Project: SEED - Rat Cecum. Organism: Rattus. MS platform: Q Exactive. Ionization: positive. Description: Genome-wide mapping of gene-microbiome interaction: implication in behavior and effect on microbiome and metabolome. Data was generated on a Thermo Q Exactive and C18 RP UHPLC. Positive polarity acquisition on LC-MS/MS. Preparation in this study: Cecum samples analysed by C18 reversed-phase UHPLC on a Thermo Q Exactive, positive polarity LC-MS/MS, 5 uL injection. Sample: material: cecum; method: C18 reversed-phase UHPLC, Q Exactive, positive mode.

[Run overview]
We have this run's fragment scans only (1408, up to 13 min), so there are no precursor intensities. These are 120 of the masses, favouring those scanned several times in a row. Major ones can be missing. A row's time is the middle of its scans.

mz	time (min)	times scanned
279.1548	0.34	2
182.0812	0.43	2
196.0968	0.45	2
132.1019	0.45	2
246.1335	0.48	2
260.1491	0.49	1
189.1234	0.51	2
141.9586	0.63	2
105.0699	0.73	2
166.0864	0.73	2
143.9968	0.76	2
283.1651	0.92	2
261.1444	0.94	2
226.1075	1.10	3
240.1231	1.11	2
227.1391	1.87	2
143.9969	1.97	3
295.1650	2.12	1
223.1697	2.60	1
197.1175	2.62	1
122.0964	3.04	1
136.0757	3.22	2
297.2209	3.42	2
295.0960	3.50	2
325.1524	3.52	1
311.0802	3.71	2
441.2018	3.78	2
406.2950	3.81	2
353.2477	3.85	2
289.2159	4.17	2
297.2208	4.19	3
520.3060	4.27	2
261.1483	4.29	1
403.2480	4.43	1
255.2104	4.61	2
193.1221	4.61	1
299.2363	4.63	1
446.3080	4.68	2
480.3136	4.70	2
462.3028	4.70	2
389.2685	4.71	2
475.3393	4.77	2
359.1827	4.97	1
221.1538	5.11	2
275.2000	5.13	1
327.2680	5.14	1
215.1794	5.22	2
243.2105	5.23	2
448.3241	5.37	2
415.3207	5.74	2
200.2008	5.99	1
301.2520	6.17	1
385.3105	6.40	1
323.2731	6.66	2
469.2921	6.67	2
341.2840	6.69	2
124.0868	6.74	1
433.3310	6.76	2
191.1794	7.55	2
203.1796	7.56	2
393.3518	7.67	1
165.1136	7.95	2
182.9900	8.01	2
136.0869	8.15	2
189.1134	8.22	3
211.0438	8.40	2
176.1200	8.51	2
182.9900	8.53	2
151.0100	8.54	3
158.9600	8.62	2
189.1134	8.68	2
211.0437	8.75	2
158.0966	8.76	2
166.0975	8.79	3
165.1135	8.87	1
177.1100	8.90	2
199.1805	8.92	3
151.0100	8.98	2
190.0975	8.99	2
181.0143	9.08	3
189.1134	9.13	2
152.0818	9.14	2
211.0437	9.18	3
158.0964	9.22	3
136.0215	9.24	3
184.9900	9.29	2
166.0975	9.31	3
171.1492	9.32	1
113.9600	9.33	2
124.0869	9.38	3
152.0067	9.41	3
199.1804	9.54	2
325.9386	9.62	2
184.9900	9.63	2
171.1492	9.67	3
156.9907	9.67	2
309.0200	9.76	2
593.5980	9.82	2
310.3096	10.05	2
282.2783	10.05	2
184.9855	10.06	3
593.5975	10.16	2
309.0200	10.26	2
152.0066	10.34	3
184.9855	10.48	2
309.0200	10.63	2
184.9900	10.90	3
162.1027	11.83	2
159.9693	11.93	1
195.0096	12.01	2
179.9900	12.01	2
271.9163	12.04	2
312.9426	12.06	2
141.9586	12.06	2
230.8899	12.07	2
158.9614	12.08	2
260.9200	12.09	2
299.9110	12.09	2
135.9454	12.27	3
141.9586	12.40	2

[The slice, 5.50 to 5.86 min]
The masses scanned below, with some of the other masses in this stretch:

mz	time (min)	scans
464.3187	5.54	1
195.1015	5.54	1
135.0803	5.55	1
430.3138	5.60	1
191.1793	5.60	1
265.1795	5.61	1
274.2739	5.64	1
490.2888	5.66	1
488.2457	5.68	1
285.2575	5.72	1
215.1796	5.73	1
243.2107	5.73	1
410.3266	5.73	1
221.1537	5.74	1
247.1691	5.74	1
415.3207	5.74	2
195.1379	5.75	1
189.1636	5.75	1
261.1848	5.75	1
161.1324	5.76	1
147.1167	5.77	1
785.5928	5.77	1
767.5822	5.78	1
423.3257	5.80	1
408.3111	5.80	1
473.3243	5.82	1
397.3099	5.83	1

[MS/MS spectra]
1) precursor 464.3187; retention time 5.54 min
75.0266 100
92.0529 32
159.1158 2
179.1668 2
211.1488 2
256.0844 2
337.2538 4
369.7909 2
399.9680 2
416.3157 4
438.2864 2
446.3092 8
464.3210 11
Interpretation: Ion C27H46NO3S+, likely [M+H]+ of C27H45NO3S; structure open. Likely class: Steroids and steroid derivatives.
Ranked candidates for C27H45NO3S [M+H]+:
0.15 CSCCNC(=O)CCC(C)C1CCC2C3C(=O)CC4CC(O)CCC4(C)C3CCC12C (in silico)
0.85 not listed

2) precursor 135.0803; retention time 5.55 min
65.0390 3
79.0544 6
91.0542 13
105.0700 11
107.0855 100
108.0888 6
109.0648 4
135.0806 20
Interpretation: Composition C9H11O+; not identified further. Likely class: Benzene and substituted derivatives.

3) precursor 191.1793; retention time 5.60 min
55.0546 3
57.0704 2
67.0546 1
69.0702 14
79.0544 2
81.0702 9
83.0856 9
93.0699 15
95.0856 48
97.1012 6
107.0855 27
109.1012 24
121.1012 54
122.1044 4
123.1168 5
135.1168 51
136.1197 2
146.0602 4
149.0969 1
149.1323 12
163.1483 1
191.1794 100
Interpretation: Assigned ions: 135.1168 C10H15+, 121.1012 C9H13+, 107.0855 C8H11+, 95.0856 C7H11+. Composition C14H23+; not identified further.

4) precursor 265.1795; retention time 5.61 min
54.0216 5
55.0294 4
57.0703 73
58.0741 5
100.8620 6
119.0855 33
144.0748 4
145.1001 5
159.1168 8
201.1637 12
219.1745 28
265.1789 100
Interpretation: Composition C16H25O3+; not identified further.

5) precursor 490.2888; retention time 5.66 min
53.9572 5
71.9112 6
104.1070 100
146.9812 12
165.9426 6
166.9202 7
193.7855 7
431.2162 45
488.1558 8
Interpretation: Assigned ions: 431.2162 C19H37NaO7P+, 146.9812 C2H5NaO4P+, 104.1070 C5H14NO+. [M+Na]+ of LPC 14:0, C22H46NO7P.

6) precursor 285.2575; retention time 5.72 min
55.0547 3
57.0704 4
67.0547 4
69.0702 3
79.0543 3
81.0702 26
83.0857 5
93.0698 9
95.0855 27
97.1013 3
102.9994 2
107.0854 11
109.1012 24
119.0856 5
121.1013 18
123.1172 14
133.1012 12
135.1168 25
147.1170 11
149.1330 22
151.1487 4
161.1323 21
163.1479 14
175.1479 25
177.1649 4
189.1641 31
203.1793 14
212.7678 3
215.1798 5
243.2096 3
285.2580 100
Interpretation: Assigned product ions: 189.1641 C14H21+, 95.0855 C7H11+, 81.0702 C6H9+. Composition C21H33+; not identified further. Likely class: Steroids and steroid derivatives.
Ranked candidates:
0.46 pregnanediol, CC(O)C1CCC2C3CCC4CC(O)CCC4(C)C3CCC12C as [M+H-2H2O]+
0.04 5alpha-pregnene-3beta-ol, C=CC1CCC2C3CCC4CC(O)CCC4(C)C3CCC12C as [M+H-H2O]+
0.50 not listed

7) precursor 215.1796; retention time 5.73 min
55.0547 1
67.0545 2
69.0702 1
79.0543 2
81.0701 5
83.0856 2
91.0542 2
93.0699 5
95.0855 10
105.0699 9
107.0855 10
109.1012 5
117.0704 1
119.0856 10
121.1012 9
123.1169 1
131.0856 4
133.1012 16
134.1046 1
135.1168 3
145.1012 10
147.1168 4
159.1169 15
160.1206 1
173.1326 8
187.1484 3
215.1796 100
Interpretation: Peaks explained: 159.1169 C12H15+, 145.1012 C11H13+, 133.1012 C10H13+, 119.0856 C9H11+, 107.0855 C8H11+, 95.0855 C7H11+. Composition C16H23+; not identified further.

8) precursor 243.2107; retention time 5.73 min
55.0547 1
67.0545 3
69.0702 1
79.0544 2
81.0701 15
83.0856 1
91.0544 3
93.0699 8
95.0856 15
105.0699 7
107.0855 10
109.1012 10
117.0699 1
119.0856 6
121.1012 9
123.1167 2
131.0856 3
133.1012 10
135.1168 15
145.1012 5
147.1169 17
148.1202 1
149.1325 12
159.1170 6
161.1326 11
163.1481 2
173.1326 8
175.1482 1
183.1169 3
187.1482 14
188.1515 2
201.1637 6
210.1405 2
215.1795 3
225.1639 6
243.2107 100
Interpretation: Composition C18H27+; not identified further.

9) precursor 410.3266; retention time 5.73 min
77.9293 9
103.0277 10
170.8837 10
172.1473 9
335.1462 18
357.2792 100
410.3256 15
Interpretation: Composition C24H44NO4+; not identified further. Likely class: Steroids and steroid derivatives.
Ranked candidates for C24H40O4 [M+NH4]+:
0.29 Hyodeoxycholic acid, CC(CCC(=O)O)C1CCC2C3CC(O)C4CC(O)CCC4(C)C3CCC12C
0.03 Isodeoxycholic acid, CC(CCC(=O)O)C1CCC2C3C(O)CC4CCCCC4(C)C3CC(O)C12C
0.68 not listed

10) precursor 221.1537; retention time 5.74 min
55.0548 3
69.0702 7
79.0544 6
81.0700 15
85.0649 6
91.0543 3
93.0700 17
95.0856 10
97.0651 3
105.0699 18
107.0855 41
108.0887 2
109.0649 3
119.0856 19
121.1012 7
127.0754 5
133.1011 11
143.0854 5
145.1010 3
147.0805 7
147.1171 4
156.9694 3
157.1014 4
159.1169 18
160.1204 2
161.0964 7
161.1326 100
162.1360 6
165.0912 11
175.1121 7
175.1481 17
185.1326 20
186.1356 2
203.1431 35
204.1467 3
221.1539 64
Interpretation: Composition C14H21O2+; not identified further.

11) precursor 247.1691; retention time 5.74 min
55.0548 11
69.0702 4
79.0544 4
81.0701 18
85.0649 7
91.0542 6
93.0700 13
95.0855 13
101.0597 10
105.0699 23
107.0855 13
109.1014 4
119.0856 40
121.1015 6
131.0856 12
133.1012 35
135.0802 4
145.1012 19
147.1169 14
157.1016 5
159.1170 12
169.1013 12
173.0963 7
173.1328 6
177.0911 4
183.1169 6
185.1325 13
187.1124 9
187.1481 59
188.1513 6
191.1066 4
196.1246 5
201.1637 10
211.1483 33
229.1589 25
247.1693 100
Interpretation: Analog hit: 7-methylidene-10-oxo-4-propan-2-ylundec-5-enoic acid | C=C(C=CC(CCC(=O)O)C(C)C)CCC(C)=O | [M+H-H2O]+ | delta +12.0000 | +C. Ion formula C16H23O2+. Treat the relationship as a lead only.

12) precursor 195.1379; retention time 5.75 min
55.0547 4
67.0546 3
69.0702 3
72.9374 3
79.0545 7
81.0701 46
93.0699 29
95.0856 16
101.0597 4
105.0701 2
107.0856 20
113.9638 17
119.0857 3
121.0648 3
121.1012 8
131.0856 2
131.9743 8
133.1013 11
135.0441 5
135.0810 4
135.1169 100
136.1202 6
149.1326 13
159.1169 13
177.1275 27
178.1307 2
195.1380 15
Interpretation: Fragment formulas: 135.1169 C10H15+, 81.0701 C6H9+. Composition C12H19O2+; not identified further.

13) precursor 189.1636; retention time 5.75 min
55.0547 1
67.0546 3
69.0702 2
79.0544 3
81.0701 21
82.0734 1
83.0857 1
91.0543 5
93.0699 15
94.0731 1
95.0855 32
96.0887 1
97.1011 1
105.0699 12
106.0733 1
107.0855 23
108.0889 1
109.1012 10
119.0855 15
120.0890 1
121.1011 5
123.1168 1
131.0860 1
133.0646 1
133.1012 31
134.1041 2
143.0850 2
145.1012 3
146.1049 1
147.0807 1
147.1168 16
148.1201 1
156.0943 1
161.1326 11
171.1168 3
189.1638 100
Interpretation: Assigned ions: 133.1012 C10H13+, 107.0855 C8H11+, 95.0855 C7H11+. Composition C14H21+; not identified further.

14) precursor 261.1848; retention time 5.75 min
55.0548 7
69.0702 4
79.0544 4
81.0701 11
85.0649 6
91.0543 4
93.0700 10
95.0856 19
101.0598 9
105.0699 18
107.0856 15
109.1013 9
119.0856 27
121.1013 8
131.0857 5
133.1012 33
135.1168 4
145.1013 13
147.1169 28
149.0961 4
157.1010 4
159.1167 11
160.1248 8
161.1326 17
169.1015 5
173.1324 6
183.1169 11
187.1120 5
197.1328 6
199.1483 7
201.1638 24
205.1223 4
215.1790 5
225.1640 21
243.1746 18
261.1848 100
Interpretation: Fragment formulas: 225.1640 C17H21+, 201.1638 C15H21+, 147.1169 C11H15+, 133.1012 C10H13+, 119.0856 C9H11+, 95.0856 C7H11+. Composition C17H25O2+; not identified further. May be an in-source fragment.

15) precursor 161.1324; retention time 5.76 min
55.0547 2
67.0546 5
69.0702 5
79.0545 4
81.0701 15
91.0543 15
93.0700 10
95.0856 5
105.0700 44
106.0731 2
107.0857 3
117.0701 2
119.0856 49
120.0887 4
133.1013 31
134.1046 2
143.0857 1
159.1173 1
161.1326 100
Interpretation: Composition C12H17+; not identified further.

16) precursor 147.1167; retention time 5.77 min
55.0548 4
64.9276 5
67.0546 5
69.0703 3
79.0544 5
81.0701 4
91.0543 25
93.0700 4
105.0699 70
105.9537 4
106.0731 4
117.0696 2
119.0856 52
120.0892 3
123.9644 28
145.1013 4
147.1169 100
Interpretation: Composition C11H15+; not identified further.

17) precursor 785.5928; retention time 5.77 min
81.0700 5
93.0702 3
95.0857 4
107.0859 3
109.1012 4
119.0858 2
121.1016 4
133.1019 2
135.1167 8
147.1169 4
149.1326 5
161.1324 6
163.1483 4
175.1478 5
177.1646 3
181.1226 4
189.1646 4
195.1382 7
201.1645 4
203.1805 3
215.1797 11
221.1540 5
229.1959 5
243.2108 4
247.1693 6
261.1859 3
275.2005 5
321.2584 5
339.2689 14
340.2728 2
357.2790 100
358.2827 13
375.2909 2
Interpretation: Composition C48H81O8+; not identified further.

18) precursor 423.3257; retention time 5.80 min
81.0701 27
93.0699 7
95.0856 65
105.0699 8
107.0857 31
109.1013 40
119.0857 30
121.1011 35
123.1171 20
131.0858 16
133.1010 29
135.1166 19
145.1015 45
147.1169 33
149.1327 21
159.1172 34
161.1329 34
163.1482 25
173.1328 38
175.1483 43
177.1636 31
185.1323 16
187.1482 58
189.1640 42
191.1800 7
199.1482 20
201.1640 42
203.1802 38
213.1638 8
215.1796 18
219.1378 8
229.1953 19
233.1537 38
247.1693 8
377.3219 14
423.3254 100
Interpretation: Composition C29H43O2+; not identified further.

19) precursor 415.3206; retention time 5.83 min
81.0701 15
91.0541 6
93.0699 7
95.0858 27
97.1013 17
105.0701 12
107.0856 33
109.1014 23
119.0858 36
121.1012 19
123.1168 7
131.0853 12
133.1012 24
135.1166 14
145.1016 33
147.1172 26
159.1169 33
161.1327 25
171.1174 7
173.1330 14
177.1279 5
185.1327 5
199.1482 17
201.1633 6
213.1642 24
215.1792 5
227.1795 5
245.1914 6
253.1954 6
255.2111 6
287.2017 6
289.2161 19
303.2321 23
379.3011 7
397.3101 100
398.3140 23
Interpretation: Composition C27H43O3+; not identified further. Likely class: Steroids and steroid derivatives.

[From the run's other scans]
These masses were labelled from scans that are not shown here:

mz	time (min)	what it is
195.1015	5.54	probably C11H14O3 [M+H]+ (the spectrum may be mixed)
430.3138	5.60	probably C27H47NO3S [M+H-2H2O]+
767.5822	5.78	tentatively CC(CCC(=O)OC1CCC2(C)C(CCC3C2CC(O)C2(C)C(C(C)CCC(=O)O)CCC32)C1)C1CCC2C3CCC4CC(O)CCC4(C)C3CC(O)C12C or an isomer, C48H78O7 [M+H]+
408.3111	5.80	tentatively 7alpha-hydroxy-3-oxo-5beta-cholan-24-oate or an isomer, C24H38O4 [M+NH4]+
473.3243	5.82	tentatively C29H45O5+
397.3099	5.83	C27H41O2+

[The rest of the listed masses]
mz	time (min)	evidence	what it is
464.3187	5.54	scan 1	probably C27H45NO3S [M+H]+
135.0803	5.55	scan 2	C9H11O+
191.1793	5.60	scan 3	C14H23+
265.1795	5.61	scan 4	C16H25O3+
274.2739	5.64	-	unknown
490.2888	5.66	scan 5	LPC 14:0, C22H46NO7P [M+Na]+
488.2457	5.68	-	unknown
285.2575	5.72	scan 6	C21H33+
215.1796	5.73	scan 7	C16H23+
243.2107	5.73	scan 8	C18H27+
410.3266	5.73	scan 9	C24H44NO4+
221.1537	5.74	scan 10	C14H21O2+
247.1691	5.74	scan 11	C16H23O2+
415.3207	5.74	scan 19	C27H43O3+
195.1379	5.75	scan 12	C12H19O2+
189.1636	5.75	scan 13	C14H21+
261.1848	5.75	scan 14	C17H25O2+
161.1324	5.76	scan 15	C12H17+
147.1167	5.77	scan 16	C11H15+
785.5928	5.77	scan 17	C48H81O8+
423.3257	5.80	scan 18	C29H43O2+